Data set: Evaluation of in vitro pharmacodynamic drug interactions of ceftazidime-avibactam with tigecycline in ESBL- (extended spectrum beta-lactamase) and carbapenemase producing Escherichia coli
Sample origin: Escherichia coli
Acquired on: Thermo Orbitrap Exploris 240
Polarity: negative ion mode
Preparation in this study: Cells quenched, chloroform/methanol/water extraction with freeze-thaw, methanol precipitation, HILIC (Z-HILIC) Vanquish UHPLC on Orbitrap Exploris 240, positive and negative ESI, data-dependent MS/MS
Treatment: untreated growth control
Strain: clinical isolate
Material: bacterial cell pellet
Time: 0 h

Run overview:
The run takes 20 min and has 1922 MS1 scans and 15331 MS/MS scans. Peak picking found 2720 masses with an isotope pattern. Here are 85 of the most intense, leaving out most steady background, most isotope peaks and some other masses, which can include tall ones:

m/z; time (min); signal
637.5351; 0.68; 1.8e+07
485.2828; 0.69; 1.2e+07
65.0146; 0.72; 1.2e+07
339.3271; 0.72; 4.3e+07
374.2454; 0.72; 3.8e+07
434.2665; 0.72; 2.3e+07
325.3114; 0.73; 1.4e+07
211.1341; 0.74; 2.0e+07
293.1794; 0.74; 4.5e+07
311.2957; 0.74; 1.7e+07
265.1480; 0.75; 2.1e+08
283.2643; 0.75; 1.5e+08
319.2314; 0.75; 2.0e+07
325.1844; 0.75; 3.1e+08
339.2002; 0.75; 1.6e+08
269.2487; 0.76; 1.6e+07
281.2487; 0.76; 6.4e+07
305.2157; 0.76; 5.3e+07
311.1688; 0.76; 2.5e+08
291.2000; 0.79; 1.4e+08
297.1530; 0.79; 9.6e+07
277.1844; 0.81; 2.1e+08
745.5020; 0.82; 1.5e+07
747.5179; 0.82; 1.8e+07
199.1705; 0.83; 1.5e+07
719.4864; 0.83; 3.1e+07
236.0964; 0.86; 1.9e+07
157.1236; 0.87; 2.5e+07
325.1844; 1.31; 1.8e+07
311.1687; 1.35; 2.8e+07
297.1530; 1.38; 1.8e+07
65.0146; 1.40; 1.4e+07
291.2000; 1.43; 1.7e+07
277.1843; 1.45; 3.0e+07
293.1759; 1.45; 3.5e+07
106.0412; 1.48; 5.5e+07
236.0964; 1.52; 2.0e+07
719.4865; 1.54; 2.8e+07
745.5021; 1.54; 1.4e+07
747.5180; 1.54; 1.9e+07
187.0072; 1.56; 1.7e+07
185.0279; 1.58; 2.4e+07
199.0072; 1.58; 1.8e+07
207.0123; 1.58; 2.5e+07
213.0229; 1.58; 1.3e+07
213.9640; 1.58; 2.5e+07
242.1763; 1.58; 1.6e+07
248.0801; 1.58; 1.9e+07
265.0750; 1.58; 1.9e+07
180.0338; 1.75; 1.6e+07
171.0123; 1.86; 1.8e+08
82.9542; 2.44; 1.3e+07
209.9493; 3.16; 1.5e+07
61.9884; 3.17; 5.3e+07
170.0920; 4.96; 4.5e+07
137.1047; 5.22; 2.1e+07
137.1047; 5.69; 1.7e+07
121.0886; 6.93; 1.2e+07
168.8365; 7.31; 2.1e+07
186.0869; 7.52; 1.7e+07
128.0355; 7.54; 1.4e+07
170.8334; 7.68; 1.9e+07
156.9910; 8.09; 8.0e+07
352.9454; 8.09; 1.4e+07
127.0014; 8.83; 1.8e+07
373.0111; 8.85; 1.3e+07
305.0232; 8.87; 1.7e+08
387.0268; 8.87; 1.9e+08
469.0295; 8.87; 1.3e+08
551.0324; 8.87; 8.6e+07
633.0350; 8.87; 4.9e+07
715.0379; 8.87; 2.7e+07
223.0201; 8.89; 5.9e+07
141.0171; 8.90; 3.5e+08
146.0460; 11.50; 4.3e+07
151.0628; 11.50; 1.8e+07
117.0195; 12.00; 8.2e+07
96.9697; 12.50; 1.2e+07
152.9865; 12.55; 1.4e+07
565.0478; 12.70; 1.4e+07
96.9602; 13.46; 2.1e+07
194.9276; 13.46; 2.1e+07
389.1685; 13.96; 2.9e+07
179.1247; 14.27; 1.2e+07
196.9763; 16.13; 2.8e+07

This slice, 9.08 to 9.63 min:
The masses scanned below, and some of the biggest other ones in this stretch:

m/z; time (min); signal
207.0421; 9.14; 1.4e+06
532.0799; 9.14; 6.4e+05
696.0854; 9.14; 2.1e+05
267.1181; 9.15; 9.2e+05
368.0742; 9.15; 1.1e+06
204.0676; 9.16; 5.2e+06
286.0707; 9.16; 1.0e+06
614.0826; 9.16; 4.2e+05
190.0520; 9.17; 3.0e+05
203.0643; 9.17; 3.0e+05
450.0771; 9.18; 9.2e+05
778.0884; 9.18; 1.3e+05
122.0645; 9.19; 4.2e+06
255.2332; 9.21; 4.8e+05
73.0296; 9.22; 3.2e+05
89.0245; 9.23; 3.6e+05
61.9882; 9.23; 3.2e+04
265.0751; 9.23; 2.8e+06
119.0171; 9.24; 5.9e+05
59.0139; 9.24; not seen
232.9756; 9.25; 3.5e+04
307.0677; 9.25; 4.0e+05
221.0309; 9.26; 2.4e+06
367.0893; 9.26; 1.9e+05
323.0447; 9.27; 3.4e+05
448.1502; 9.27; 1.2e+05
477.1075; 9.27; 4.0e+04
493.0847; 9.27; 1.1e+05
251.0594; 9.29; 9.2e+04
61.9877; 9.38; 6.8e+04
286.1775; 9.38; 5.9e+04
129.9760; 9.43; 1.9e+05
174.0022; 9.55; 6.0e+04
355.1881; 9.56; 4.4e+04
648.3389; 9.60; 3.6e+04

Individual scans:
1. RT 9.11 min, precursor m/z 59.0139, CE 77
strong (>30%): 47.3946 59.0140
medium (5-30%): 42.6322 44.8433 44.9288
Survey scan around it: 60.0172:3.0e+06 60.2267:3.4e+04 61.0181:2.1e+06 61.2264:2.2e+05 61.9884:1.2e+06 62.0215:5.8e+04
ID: The ion is C2H3O2-. This scan alone may not settle the call.

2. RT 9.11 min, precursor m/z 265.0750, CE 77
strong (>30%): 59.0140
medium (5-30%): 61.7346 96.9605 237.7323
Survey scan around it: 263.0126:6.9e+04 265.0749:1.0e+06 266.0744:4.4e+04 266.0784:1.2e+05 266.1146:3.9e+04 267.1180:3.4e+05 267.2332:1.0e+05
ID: Likely formula C10H18O6S ([M-H]-, ion C10H17O6S-). This scan alone may not settle the call.
Assigned peaks: 96.9605: HO4S-; 59.0140: C2H3O2-

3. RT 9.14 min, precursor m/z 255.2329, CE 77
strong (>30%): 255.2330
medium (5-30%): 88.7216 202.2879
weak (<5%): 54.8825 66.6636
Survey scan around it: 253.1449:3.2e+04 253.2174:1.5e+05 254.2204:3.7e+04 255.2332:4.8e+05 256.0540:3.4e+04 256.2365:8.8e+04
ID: Best ion formula, uncertain: C16H31O2-. This scan alone may not settle the call.

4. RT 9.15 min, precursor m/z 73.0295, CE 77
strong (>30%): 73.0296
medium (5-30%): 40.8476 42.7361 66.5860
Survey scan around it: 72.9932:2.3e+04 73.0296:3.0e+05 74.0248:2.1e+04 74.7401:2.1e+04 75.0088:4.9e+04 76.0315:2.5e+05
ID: Best ion formula, uncertain: C3H5O2-. This scan alone may not settle the call.

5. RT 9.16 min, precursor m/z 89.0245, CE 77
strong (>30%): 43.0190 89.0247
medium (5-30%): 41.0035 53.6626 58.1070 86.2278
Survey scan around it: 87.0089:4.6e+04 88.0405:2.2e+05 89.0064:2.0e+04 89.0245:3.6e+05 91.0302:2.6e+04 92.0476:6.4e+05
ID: The ion is C3H5O3-.
Assigned peaks: 89.0247: C3H5O3- precursor; 43.0190: C2H3O- (CH2O2 lost); 41.0035: C2HO- (CH4O2 lost)

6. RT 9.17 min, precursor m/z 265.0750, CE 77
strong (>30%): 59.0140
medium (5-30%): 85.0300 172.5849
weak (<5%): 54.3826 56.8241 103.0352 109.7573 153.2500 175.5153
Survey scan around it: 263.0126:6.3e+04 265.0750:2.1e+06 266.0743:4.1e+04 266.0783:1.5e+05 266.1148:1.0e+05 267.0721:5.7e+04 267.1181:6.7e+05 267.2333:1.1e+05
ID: Best ion formula, uncertain: C10H17O6S-.
Assigned peaks: 85.0300: C4H5O2-; 59.0140: C2H3O2-

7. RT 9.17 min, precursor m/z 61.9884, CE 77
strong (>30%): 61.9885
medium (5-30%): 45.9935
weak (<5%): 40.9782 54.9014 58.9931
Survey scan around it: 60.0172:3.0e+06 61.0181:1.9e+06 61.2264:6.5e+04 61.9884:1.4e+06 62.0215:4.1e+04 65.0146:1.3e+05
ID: The ion is NO3-. May be an in-source fragment.

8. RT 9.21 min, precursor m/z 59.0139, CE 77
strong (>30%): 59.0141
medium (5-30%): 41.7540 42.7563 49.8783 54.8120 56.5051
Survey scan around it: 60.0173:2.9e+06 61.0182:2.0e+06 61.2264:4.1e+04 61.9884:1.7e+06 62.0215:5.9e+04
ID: The ion is C2H3O2-. This scan alone may not settle the call.

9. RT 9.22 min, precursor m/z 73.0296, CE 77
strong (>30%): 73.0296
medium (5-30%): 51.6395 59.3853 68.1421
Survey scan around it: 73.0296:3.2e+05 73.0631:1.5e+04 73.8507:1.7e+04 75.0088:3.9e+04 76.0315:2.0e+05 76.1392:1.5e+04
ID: Best ion formula, uncertain: C3H5O2-. This scan alone may not settle the call.

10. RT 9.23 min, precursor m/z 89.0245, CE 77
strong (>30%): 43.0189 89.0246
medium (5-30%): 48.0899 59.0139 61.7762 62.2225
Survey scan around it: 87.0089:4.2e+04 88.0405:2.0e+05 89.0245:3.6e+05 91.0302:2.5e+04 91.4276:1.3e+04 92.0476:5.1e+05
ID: The ion is C3H5O3-.
Assigned peaks: 89.0246: C3H5O3- precursor; 59.0139: C2H3O2- (CH2O lost); 43.0189: C2H3O- (CH2O2 lost)

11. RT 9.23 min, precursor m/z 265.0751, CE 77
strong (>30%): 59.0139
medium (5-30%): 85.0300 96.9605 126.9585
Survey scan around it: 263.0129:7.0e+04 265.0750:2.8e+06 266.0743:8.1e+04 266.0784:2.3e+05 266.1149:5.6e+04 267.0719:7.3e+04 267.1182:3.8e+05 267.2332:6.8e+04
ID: Best ion formula, uncertain: C10H17O6S-. This scan alone may not settle the call.
Assigned peaks: 96.9605: HO4S-; 85.0300: C4H5O2-; 59.0139: C2H3O2-

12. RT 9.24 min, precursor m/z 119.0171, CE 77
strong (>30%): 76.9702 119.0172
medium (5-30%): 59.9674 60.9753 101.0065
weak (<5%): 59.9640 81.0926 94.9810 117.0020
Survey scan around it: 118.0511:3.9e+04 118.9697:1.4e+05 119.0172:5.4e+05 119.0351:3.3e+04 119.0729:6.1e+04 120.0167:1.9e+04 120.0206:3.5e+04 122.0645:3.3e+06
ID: Best ion formula, uncertain: C4H7O2S-. Class: Sulfonyls.
Assigned peaks: 119.0172: C4H7O2S- precursor; 101.0065: C4H5OS- (H2O lost); 76.9702: CHO2S- (C3H6 lost); 60.9753: CHOS- (C3H6O lost)

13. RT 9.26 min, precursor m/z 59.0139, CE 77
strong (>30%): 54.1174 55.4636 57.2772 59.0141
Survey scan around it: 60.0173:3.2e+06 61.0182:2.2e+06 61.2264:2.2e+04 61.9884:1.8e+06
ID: The ion is C2H3O2-. This scan alone may not settle the call.

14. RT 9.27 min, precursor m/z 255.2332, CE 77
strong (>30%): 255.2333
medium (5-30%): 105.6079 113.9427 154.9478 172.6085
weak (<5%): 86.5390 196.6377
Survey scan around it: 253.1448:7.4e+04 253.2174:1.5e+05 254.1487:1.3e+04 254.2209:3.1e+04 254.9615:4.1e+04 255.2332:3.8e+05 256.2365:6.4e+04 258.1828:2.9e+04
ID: The ion is C16H31O2-. This scan alone may not settle the call.

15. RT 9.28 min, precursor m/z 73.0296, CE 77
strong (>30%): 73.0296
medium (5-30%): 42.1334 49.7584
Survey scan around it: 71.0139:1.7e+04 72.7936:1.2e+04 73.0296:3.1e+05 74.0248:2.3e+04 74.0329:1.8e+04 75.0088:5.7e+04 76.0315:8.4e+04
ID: The ion is C3H5O2-. This scan alone may not settle the call.

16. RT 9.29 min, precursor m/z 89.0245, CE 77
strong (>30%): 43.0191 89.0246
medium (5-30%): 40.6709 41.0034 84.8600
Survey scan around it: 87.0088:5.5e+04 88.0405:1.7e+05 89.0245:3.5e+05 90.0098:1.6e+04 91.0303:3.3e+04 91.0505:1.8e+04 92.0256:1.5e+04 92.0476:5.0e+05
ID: The ion is C3H5O3-.
Assigned peaks: 89.0246: C3H5O3- precursor; 43.0191: C2H3O- (CH2O2 lost); 41.0034: C2HO- (CH4O2 lost)

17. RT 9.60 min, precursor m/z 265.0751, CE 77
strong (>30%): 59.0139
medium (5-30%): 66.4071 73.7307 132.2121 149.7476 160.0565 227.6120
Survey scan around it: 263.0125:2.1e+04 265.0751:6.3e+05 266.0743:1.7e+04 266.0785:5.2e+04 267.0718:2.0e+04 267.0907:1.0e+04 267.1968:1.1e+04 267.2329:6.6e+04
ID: Best ion formula, uncertain: C10H17O6S-. This scan alone may not settle the call.
Assigned peaks: 59.0139: C2H3O2-

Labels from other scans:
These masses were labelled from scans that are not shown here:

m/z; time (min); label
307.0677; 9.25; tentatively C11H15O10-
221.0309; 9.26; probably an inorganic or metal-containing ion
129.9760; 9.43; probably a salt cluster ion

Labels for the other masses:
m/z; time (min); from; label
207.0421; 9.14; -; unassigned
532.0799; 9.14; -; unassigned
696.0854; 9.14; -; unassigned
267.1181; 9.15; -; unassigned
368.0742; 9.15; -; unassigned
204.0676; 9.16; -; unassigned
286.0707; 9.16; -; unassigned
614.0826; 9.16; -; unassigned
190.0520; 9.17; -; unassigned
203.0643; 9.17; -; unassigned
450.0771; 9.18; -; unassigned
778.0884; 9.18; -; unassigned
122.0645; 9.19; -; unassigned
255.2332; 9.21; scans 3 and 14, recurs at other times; tentatively C16H31O2- (perhaps background, or a peak's tail)
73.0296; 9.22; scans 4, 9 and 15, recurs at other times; tentatively C3H5O2- (perhaps background, or a peak's tail)
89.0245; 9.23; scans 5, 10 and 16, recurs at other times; C3H5O3- (perhaps background, or a peak's tail)
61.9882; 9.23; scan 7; probably NO3-
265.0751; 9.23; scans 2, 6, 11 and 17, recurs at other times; probably C10H18O6S [M-H]- (perhaps background, or a peak's tail)
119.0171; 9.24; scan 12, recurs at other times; tentatively C4H7O2S- (perhaps background, or a peak's tail)
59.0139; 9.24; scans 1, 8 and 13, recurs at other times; probably C2H3O2- (not in the survey scan, so doubtful) (perhaps background, or a peak's tail)
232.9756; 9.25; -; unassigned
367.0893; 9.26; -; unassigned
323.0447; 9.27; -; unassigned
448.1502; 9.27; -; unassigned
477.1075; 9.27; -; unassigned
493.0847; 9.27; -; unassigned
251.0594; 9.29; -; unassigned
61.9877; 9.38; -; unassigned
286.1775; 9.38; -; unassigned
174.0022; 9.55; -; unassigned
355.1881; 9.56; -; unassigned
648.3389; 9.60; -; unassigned